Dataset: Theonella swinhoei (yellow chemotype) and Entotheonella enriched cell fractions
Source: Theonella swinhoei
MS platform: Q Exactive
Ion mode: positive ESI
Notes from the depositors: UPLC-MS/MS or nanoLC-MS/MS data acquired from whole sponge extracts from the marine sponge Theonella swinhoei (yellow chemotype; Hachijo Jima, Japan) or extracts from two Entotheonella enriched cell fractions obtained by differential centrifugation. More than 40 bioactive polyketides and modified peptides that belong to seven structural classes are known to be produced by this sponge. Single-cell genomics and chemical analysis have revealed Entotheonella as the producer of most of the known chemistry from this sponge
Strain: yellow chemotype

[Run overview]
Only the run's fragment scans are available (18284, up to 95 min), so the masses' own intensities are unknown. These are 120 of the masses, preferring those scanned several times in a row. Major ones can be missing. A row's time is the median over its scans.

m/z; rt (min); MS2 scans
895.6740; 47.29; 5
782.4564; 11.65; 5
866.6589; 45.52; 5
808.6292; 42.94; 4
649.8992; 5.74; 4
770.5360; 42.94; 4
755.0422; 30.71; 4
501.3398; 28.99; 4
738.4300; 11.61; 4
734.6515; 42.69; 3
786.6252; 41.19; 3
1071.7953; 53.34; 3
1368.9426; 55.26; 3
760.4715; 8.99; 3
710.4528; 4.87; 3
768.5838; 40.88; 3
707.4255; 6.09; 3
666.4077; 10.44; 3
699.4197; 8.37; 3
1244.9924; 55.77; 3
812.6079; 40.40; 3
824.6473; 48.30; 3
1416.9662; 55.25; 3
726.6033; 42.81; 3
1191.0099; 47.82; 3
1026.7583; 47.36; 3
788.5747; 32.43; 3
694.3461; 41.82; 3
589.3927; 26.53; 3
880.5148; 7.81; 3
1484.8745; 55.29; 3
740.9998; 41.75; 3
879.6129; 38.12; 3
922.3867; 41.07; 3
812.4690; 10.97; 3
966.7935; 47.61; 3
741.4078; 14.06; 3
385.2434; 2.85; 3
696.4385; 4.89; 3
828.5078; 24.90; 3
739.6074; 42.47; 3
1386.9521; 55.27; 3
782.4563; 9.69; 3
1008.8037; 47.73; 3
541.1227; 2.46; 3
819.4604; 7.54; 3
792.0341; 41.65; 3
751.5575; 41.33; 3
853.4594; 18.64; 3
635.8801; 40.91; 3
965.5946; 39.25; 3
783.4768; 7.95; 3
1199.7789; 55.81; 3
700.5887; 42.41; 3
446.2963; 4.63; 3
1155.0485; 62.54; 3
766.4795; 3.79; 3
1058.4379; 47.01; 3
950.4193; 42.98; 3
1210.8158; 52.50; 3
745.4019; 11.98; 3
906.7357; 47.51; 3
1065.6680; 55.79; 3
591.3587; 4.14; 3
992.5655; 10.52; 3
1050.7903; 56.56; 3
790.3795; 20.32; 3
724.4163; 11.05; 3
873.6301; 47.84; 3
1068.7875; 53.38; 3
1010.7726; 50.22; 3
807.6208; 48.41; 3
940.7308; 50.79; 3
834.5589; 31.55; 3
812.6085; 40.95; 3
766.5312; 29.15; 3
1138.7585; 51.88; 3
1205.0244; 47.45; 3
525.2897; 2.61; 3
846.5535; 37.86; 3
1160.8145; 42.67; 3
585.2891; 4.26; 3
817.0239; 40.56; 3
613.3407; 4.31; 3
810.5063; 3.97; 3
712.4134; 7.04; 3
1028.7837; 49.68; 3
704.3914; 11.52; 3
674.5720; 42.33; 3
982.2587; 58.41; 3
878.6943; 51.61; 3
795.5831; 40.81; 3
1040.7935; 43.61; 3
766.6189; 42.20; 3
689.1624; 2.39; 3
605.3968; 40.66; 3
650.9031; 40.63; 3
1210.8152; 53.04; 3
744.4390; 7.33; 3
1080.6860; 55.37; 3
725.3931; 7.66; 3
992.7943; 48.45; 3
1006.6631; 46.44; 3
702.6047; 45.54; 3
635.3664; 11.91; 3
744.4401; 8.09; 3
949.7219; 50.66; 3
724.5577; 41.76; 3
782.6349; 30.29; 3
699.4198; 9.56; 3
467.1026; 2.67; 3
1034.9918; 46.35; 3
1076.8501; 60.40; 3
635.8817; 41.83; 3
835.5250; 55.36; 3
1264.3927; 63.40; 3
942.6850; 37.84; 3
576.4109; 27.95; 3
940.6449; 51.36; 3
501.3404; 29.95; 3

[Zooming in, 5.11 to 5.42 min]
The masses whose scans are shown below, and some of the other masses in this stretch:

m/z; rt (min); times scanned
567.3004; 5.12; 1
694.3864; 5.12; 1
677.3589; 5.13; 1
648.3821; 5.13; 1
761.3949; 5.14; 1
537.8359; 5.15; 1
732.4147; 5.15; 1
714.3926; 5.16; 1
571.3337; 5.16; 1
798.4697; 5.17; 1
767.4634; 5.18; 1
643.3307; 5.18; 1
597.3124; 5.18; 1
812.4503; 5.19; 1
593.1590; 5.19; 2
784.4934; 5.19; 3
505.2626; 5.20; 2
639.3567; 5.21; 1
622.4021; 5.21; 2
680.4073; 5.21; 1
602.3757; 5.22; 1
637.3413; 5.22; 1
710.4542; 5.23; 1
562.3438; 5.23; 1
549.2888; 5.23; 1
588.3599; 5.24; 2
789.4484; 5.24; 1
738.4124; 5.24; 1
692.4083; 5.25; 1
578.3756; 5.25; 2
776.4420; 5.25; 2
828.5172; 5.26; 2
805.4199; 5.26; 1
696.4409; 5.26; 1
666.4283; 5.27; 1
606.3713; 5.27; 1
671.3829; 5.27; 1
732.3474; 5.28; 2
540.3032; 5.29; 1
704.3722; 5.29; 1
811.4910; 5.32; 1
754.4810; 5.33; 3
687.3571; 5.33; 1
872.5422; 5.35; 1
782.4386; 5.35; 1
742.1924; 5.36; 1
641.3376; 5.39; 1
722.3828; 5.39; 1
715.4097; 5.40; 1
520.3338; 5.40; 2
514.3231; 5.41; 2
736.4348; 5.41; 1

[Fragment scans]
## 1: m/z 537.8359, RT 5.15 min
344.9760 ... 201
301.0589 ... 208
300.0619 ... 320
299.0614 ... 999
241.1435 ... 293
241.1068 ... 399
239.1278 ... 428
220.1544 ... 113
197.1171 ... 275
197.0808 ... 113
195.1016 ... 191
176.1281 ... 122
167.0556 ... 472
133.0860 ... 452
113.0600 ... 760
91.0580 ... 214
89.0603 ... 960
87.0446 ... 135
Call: Small ions: 89.0603 C4H9O2+, 87.0446 C4H7O2+.

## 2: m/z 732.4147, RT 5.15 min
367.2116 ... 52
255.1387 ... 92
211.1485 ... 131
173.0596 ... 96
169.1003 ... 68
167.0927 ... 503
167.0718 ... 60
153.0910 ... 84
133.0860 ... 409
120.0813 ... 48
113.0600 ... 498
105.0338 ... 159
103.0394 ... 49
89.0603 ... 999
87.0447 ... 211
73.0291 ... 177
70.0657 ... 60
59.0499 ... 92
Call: Small ions: 89.0603 C4H9O2+, 87.0447 C4H7O2+, 73.0291 C3H5O2+, 70.0657 C4H8N+, 59.0499 C3H7O+. Candidate ion formulas, none certain: C36H62NO14+, score 0.13.

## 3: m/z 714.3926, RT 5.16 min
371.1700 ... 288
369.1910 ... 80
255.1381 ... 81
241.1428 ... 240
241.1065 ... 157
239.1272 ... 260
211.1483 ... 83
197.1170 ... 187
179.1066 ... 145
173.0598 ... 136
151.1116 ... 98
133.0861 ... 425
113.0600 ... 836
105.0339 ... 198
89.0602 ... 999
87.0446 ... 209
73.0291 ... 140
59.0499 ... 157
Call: Small ions: 89.0602 C4H9O2+, 87.0446 C4H7O2+, 73.0291 C3H5O2+, 59.0499 C3H7O+. Candidate ion formulas, none certain: C32H60NO16+, score 0.09.

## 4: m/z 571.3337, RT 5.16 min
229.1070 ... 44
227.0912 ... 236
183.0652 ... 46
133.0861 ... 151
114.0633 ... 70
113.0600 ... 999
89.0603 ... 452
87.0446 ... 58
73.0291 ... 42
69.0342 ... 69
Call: Best ion formula, uncertain: C26H51O13+.
Structure candidates for C26H50O13 [M+H]+, most likely first:
C=C(C)C(=O)OCCOCCOCCOCCOCCOCCOCCOCCOCCOCCOCCO, p=40%
not listed, p=60%
Peak formulas, by exact mass:
m/z 69.0342 C4H5O+
m/z 73.0291 C3H5O2+
m/z 87.0446 C4H7O2+
m/z 89.0603 C4H9O2+
m/z 113.0600 C6H9O2+
m/z 183.0652 C9H11O4+
m/z 227.0912 C11H15O5+
m/z 229.1070 C11H17O5+

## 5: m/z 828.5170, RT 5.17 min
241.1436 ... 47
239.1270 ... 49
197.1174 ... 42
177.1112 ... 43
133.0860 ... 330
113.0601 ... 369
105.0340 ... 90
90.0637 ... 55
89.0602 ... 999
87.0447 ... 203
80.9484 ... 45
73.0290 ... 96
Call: Tentatively OCCOCCOCCOCCOCCOCCOCCOCCOCCOCCOCCOCCOCCOCCOCCOCCOCCOCCO (C36H74O19, [M+NH4]+). Class: Organooxygen compounds.
Structure candidates for C36H74O19 [M+NH4]+, most likely first:
OCCOCCOCCOCCOCCOCCOCCOCCOCCOCCOCCOCCOCCOCCOCCOCCOCCOCCO, p=66%
not listed, p=34%
Peak formulas, by exact mass:
m/z 73.0290 C3H5O2+
m/z 87.0447 C4H7O2+
m/z 89.0602 C4H9O2+
m/z 105.0340 C7H5O+
m/z 113.0601 C6H9O2+
m/z 177.1112 C8H17O4+
m/z 197.1174 C11H17O3+
m/z 239.1270 C13H19O4+
m/z 241.1436 C13H21O4+

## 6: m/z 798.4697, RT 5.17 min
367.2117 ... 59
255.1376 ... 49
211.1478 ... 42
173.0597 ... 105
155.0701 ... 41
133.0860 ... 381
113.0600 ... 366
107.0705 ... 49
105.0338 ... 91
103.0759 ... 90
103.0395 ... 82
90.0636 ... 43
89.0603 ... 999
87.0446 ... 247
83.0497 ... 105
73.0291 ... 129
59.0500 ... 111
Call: Small ions: 89.0603 C4H9O2+, 87.0446 C4H7O2+, 73.0291 C3H5O2+, 59.0500 C3H7O+.

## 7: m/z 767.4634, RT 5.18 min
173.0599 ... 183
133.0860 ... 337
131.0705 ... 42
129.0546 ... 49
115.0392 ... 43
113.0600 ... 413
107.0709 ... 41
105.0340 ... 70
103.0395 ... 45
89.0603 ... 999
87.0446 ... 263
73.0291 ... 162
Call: Likely HO-PEG17-OH, OCCOCCOCCOCCOCCOCCOCCOCCOCCOCCOCCOCCOCCOCCOCCOCCOCCO or a close isomer (C34H70O18, [M+H]+). Class: Organooxygen compounds.
Structure candidates for C34H70O18 [M+H]+, most likely first:
HO-PEG17-OH, OCCOCCOCCOCCOCCOCCOCCOCCOCCOCCOCCOCCOCCOCCOCCOCCOCCO, p=38%
not listed, p=62%
Peak formulas, by exact mass:
m/z 73.0291 C3H5O2+
m/z 87.0446 C4H7O2+
m/z 89.0603 C4H9O2+
m/z 103.0395 C4H7O3+
m/z 105.0340 C7H5O+
m/z 107.0709 C4H11O3+
m/z 113.0600 C6H9O2+
m/z 115.0392 C5H7O3+
m/z 129.0546 C6H9O3+
m/z 131.0705 C6H11O3+

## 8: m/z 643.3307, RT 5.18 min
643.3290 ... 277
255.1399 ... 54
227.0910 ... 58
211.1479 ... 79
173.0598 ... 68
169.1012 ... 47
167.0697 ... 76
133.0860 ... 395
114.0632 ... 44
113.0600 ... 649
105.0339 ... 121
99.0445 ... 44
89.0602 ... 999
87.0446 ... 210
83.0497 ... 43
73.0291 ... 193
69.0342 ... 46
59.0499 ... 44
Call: Likely formula C27H56O14 ([M+K]+, ion C27H56KO14+). Another ion of the same compound would help confirm this.
Peak formulas, by exact mass:
m/z 59.0499 C3H7O+
m/z 69.0342 C4H5O+
m/z 73.0291 C3H5O2+
m/z 83.0497 C5H7O+
m/z 87.0446 C4H7O2+
m/z 89.0602 C4H9O2+
m/z 99.0445 C5H7O2+
m/z 105.0339 C7H5O+
m/z 113.0600 C6H9O2+
m/z 167.0697 C9H11O3+
m/z 227.0910 C11H15O5+
m/z 255.1399 C17H19O2+
m/z 643.3290 C27H56KO14+ precursor

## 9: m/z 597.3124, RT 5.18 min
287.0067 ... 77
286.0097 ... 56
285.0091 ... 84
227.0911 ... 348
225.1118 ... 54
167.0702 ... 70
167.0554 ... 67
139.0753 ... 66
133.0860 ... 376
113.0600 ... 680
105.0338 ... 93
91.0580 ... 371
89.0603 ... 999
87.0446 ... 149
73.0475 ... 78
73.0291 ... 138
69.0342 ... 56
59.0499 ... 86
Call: Small ions: 89.0603 C4H9O2+, 87.0446 C4H7O2+, 73.0291 C3H5O2+, 59.0499 C3H7O+. Candidate ion formulas, none certain: C27H49O14+, score 0.43.

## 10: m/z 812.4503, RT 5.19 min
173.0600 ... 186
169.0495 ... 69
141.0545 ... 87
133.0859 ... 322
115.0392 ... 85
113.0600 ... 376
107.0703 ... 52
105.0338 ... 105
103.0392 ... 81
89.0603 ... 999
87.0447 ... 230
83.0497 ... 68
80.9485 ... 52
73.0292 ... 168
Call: Small ions: 107.0703 C4H11O3+, 103.0392 C4H7O3+, 89.0603 C4H9O2+, 87.0447 C4H7O2+, 73.0292 C3H5O2+.

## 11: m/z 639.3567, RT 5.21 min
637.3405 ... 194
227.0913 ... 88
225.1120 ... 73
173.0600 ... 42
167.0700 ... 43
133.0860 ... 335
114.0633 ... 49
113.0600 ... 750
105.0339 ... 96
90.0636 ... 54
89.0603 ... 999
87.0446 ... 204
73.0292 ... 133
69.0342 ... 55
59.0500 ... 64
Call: Small ions: 89.0603 C4H9O2+, 87.0446 C4H7O2+, 73.0292 C3H5O2+, 59.0500 C3H7O+. Candidate ion formulas, none certain: C30H55O14+, score 0.18.

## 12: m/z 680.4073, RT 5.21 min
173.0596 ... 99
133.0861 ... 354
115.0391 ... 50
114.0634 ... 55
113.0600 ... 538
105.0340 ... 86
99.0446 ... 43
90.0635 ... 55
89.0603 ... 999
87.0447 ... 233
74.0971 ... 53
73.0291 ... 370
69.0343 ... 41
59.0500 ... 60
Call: Likely formula C29H58O16 ([M+NH4]+, ion C29H62NO16+). A better scan would help confirm this.
Structure candidates for C29H58O16 [M+NH4]+, most likely first:
O=COCCOCCOCCOCCOCCOCCOCCOCCOCCOCCOCCOCCOCCOCCO (in silico), p=13%
O=C(O)CCOCCOCCOCCOCCOCCOCCOCCOCCOCCOCCOCCOCCOCCO, p=5%
COC(=O)COCCOCCOCCOCCOCCOCCOCCOCCOCCOCCOCCOCCOCCO, p=3%
not listed, p=79%
Peak formulas, by exact mass:
m/z 59.0500 C3H7O+
m/z 69.0343 C4H5O+
m/z 73.0291 C3H5O2+
m/z 87.0447 C4H7O2+
m/z 89.0603 C4H9O2+
m/z 99.0446 C5H7O2+
m/z 105.0340 C7H5O+
m/z 113.0600 C6H9O2+
m/z 115.0391 C5H7O3+

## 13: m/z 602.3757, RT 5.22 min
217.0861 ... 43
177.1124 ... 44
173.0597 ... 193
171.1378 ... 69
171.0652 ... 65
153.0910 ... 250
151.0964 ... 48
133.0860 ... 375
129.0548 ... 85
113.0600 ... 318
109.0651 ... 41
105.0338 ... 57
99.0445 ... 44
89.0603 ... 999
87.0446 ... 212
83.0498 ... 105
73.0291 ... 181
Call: Best ion formula, uncertain: C27H56NO13+. This spectrum alone may not be enough to confirm it.
Structure candidates for C27H52O13 [M+NH4]+, most likely first:
O=C(O)CCCCCCCC(=O)OCCOCCOCCOCCOCCOCCOCCOCCOCCO (in silico), p=7%
O=C(CCCCCCCC(=O)OCCOCCOCCOCCOCCO)OCCOCCOCCOCCO (in silico), p=3%
not listed, p=90%
Peak formulas, by exact mass:
m/z 73.0291 C3H5O2+
m/z 83.0498 C5H7O+
m/z 87.0446 C4H7O2+
m/z 89.0603 C4H9O2+
m/z 99.0445 C5H7O2+
m/z 105.0338 C7H5O+
m/z 109.0651 C7H9O+
m/z 113.0600 C6H9O2+
m/z 129.0548 C6H9O3+
m/z 151.0964 C6H15O4+
m/z 153.0910 C9H13O2+
m/z 171.0652 C8H11O4+
m/z 171.1378 C10H19O2+
m/z 177.1124 C8H17O4+
m/z 217.0861 C13H13O3+

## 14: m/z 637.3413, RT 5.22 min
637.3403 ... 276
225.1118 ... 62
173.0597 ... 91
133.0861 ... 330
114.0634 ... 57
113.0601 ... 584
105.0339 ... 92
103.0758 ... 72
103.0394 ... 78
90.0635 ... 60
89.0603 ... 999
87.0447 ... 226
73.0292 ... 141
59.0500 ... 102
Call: Small ions: 89.0603 C4H9O2+, 87.0447 C4H7O2+, 73.0292 C3H5O2+, 59.0500 C3H7O+. Candidate ion formulas, none certain: C30H53O14+, score 0.17.

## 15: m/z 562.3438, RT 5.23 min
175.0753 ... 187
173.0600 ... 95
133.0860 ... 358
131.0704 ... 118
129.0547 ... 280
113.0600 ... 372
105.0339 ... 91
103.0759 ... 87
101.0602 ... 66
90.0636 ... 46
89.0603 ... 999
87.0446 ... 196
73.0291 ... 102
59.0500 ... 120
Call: Likely formula C24H48O13 ([M+NH4]+, ion C24H52NO13+).
Structure candidates for C24H48O13 [M+NH4]+, most likely first:
COC(=O)CCOCCOCCOCCOCCOCCOCCOCCOCCOCCOCCO, p=40%
O=C(O)CCCOCCOCCOCCOCCOCCOCCOCCOCCOCCOCCO (in silico), p=4%
not listed, p=56%
Peak formulas, by exact mass:
m/z 59.0500 C3H7O+
m/z 73.0291 C3H5O2+
m/z 87.0446 C4H7O2+
m/z 89.0603 C4H9O2+
m/z 101.0602 C5H9O2+
m/z 103.0759 C5H11O2+
m/z 105.0339 C7H5O+
m/z 113.0600 C6H9O2+
m/z 129.0547 C6H9O3+
m/z 131.0704 C6H11O3+
m/z 175.0753 C11H11O2+

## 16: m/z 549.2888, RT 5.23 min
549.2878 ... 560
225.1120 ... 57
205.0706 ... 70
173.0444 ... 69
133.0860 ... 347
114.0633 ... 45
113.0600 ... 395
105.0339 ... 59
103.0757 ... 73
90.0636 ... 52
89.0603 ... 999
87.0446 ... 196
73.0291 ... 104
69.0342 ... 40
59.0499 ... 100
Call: Small ions: 89.0603 C4H9O2+, 87.0446 C4H7O2+, 73.0291 C3H5O2+, 59.0499 C3H7O+. Candidate ion formulas, none certain: C26H45O12+, score 0.19.

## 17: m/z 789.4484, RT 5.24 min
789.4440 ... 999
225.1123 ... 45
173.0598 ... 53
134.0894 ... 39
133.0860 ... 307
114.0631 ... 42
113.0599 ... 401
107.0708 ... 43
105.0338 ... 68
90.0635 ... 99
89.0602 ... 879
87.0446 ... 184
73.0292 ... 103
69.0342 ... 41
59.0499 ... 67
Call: Elutes with scan 7, and together they fit one molecule, C34H70O18, as [M+H]+ there and [M+Na]+ here. From this scan alone: Small ions: 89.0602 C4H9O2+, 87.0446 C4H7O2+, 73.0292 C3H5O2+, 59.0499 C3H7O+.

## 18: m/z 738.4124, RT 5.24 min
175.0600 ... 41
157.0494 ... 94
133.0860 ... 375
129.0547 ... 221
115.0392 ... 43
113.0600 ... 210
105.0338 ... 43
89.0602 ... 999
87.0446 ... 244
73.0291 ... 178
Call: Best ion formula, uncertain: C38H60NO13+. This spectrum alone may not be enough to confirm it.
Peak formulas, by exact mass:
m/z 73.0291 C3H5O2+
m/z 87.0446 C4H7O2+
m/z 89.0602 C4H9O2+
m/z 105.0338 C7H5O+
m/z 113.0600 C6H9O2+
m/z 115.0392 C5H7O3+
m/z 129.0547 C6H9O3+
m/z 157.0494 C7H9O4+
m/z 175.0600 C7H11O5+

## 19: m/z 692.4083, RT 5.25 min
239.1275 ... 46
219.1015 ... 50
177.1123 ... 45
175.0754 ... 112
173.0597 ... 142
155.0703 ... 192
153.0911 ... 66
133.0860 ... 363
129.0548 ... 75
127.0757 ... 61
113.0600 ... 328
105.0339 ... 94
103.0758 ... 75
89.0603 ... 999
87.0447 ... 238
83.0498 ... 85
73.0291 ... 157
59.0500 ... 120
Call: Small ions: 89.0603 C4H9O2+, 87.0447 C4H7O2+, 73.0291 C3H5O2+, 59.0500 C3H7O+. Candidate ion formulas, none certain: C30H62NO16+, score 0.23.

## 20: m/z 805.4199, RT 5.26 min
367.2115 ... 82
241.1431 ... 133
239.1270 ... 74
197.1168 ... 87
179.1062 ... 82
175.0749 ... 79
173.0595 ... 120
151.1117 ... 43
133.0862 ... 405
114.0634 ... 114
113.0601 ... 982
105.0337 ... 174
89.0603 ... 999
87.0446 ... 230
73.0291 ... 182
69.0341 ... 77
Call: Comes out with scan 7, and together they fit one molecule, C34H70O18, as [M+H]+ there and [M+K]+ here. Tentatively HO-PEG17-OH, OCCOCCOCCOCCOCCOCCOCCOCCOCCOCCOCCOCCOCCOCCOCCOCCOCCO (C34H70O18, [M+K]+). Another ion of the same compound would help confirm this.
Peak formulas, by exact mass:
m/z 69.0341 C4H5O+
m/z 73.0291 C3H5O2+
m/z 87.0446 C4H7O2+
m/z 89.0603 C4H9O2+
m/z 105.0337 C7H5O+
m/z 113.0601 C6H9O2+
m/z 151.1117 C10H15O+
m/z 175.0749 C11H11O2+
m/z 179.1062 C11H15O2+
m/z 197.1168 C11H17O3+
m/z 239.1270 C13H19O4+
m/z 241.1431 C13H21O4+
m/z 367.2115 C20H31O6+

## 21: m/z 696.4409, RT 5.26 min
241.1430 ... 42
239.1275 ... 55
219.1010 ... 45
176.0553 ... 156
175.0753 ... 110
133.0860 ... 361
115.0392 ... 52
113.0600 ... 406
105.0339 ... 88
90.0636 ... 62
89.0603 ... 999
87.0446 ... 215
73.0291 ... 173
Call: Tentatively HO-PEG15-OH, OCCOCCOCCOCCOCCOCCOCCOCCOCCOCCOCCOCCOCCOCCOCCO or a related isomer (C30H62O16, [M+NH4]+).
Structure candidates for C30H62O16 [M+NH4]+, most likely first:
HO-PEG15-OH, OCCOCCOCCOCCOCCOCCOCCOCCOCCOCCOCCOCCOCCOCCOCCO, p=43%
not listed, p=57%
Peak formulas, by exact mass:
m/z 73.0291 C3H5O2+
m/z 87.0446 C4H7O2+
m/z 89.0603 C4H9O2+
m/z 105.0339 C7H5O+
m/z 113.0600 C6H9O2+
m/z 115.0392 C5H7O3+
m/z 175.0753 C11H11O2+
m/z 176.0553 C6H10NO5+
m/z 219.1010 C13H15O3+
m/z 239.1275 C13H19O4+
m/z 241.1430 C13H21O4+

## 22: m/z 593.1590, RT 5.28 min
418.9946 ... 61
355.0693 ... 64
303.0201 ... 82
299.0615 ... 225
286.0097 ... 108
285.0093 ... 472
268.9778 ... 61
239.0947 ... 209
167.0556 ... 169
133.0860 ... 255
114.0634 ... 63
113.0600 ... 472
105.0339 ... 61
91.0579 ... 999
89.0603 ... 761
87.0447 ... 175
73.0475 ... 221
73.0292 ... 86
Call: Small ions: 89.0603 C4H9O2+, 87.0447 C4H7O2+, 73.0292 C3H5O2+.

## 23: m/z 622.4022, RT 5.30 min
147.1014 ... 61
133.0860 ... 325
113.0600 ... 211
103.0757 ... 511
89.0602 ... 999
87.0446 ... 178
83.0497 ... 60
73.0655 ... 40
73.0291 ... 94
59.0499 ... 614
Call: Tentatively COCCOCCOCCOCCOCCOCCOCCOCCOCCOCCOCCOCCOCCO (C27H56O14, [M+NH4]+). Class: Organooxygen compounds.
Structure candidates for C27H56O14 [M+NH4]+, most likely first:
COCCOCCOCCOCCOCCOCCOCCOCCOCCOCCOCCOCCOCCO, p=64%
not listed, p=36%
Peak formulas, by exact mass:
m/z 59.0499 C3H7O+
m/z 73.0291 C3H5O2+
m/z 73.0655 C4H9O+
m/z 83.0497 C5H7O+
m/z 87.0446 C4H7O2+
m/z 89.0602 C4H9O2+
m/z 103.0757 C5H11O2+
m/z 113.0600 C6H9O2+
m/z 147.1014 C7H15O3+

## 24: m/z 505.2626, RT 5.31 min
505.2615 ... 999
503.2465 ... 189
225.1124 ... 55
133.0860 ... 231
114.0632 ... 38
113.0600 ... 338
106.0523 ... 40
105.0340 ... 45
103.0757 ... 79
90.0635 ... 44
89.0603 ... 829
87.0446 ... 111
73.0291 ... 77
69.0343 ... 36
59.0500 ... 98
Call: Small ions: 89.0603 C4H9O2+, 87.0446 C4H7O2+, 73.0291 C3H5O2+, 59.0500 C3H7O+. Candidate ion formulas, none certain: C24H41O11+, score 0.31; C28H41O6S+, score 0.12.

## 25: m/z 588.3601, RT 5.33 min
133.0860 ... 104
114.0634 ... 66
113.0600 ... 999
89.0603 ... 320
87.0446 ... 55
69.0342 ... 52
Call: Likely formula C26H50O13 ([M+NH4]+, ion C26H54NO13+).
Structure candidates for C26H50O13 [M+NH4]+, most likely first:
C=C(C)C(=O)OCCOCCOCCOCCOCCOCCOCCOCCOCCOCCOCCO, p=60%
not listed, p=40%
Peak formulas, by exact mass:
m/z 69.0342 C4H5O+
m/z 87.0446 C4H7O2+
m/z 89.0603 C4H9O2+
m/z 113.0600 C6H9O2+

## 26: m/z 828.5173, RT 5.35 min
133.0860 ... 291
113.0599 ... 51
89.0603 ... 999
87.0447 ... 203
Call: Likely OCCOCCOCCOCCOCCOCCOCCOCCOCCOCCOCCOCCOCCOCCOCCOCCOCCOCCO (C36H74O19, [M+NH4]+). Class: Organooxygen compounds.
Structure candidates for C36H74O19 [M+NH4]+, most likely first:
OCCOCCOCCOCCOCCOCCOCCOCCOCCOCCOCCOCCOCCOCCOCCOCCOCCOCCO, p=70%
not listed, p=30%
Peak formulas, by exact mass:
m/z 87.0447 C4H7O2+
m/z 89.0603 C4H9O2+
m/z 113.0599 C6H9O2+

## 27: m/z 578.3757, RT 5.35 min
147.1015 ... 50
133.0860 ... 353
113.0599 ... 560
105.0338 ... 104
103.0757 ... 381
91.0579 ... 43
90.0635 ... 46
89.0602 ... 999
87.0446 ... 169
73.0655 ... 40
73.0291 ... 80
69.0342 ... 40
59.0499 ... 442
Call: Likely formula C25H52O13 ([M+NH4]+, ion C25H56NO13+). Class: Organooxygen compounds.
Structure candidates for C25H52O13 [M+NH4]+, most likely first:
COCCOCCOCCOCCOCCOCCOCCOCCOCCOCCOCCOCCO, p=23%
not listed, p=77%
Peak formulas, by exact mass:
m/z 59.0499 C3H7O+
m/z 69.0342 C4H5O+
m/z 73.0291 C3H5O2+
m/z 73.0655 C4H9O+
m/z 87.0446 C4H7O2+
m/z 89.0602 C4H9O2+
m/z 103.0757 C5H11O2+
m/z 105.0338 C7H5O+
m/z 113.0599 C6H9O2+
m/z 147.1015 C7H15O3+

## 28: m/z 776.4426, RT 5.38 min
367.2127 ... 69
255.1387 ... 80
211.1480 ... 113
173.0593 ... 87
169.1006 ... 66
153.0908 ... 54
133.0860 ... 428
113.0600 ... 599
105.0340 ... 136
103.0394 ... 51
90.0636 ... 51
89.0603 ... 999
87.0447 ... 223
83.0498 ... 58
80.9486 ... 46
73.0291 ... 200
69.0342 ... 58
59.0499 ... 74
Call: Small ions: 89.0603 C4H9O2+, 87.0447 C4H7O2+, 73.0291 C3H5O2+, 59.0499 C3H7O+.

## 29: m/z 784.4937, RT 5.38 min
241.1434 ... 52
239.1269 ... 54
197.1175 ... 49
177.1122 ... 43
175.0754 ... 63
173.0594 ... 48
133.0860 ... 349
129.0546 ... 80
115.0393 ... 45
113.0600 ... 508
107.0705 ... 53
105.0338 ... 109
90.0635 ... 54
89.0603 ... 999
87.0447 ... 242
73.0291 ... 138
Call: Small ions: 107.0705 C4H11O3+, 89.0603 C4H9O2+, 87.0447 C4H7O2+, 73.0291 C3H5O2+.

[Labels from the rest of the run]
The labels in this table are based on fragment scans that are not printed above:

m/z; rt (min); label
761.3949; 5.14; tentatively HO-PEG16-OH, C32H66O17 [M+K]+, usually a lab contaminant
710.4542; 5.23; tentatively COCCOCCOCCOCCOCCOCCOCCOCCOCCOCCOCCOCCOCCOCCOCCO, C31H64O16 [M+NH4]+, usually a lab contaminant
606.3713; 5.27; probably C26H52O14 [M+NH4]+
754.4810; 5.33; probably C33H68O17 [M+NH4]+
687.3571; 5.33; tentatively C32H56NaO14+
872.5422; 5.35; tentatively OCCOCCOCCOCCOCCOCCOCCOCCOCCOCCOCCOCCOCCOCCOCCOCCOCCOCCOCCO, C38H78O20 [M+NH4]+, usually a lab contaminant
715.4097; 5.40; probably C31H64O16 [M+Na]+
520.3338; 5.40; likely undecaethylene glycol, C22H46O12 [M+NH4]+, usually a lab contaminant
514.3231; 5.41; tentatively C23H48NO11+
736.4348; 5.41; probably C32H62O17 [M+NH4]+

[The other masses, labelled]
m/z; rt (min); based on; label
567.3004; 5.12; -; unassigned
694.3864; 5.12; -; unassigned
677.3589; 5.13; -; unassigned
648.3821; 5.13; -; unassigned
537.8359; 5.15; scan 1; unassigned
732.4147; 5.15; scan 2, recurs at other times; unassigned (perhaps background, or a peak's tail)
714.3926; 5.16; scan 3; unassigned
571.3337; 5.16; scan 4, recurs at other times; tentatively C26H51O13+ (perhaps background, or a peak's tail)
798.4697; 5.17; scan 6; unassigned
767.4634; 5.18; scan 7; likely HO-PEG17-OH or an isomer, C34H70O18 [M+H]+, usually a lab contaminant
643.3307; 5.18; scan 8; probably C27H56O14 [M+K]+
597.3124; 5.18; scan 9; unassigned
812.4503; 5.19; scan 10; unassigned
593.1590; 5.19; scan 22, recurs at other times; unassigned (perhaps background, or a peak's tail)
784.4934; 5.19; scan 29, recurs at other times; unassigned (perhaps background, or a peak's tail)
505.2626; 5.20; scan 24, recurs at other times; unassigned (perhaps background, or a peak's tail)
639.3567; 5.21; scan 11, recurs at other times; unassigned (perhaps background, or a peak's tail)
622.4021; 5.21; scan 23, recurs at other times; tentatively COCCOCCOCCOCCOCCOCCOCCOCCOCCOCCOCCOCCOCCO, C27H56O14 [M+NH4]+, usually a lab contaminant (perhaps background, or a peak's tail)
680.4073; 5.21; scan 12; probably C29H58O16 [M+NH4]+
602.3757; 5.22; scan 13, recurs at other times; tentatively C27H56NO13+ (perhaps background, or a peak's tail)
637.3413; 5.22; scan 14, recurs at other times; unassigned (perhaps background, or a peak's tail)
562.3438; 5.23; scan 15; probably C24H48O13 [M+NH4]+
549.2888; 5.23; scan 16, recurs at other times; unassigned (perhaps background, or a peak's tail)
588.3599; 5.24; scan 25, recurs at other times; probably C26H50O13 [M+NH4]+ (perhaps background, or a peak's tail)
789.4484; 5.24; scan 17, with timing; probably [M+Na]+ of the molecule that gives 767.4634 (likely HO-PEG17-OH or an isomer), usually a lab contaminant
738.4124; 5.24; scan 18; tentatively C38H60NO13+
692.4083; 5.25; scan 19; unassigned
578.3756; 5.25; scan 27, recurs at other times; probably C25H52O13 [M+NH4]+ (perhaps background, or a peak's tail)
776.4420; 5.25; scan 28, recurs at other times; unassigned (perhaps background, or a peak's tail)
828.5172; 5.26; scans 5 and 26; likely OCCOCCOCCOCCOCCOCCOCCOCCOCCOCCOCCOCCOCCOCCOCCOCCOCCOCCO, C36H74O19 [M+NH4]+, usually a lab contaminant
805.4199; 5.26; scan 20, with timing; probably [M+K]+ of the molecule that gives 767.4634 (likely HO-PEG17-OH or an isomer), usually a lab contaminant
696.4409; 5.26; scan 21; tentatively HO-PEG15-OH or an isomer, C30H62O16 [M+NH4]+, usually a lab contaminant
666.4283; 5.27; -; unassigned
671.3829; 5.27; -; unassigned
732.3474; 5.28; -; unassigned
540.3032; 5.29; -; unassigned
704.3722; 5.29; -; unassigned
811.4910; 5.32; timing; probably [M+H]+ of the molecule that gives 828.5172 (C36H74O19), usually a lab contaminant
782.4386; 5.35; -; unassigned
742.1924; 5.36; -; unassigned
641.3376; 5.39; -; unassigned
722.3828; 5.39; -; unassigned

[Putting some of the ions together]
- At 5.18 min, 3 masses probably come from one molecule, likely HO-PEG17-OH or an isomer (C34H70O18), usually a lab contaminant: 767.4634 [M+H]+, 789.4484 [M+Na]+ and 805.4199 [M+K]+.
- At 5.26 min, 2 masses probably come from one molecule, likely OCCOCCOCCOCCOCCOCCOCCOCCOCCOCCOCCOCCOCCOCCOCCOCCOCCOCCO (C36H74O19), usually a lab contaminant: 828.5172 [M+NH4]+ and 811.4910 [M+H]+.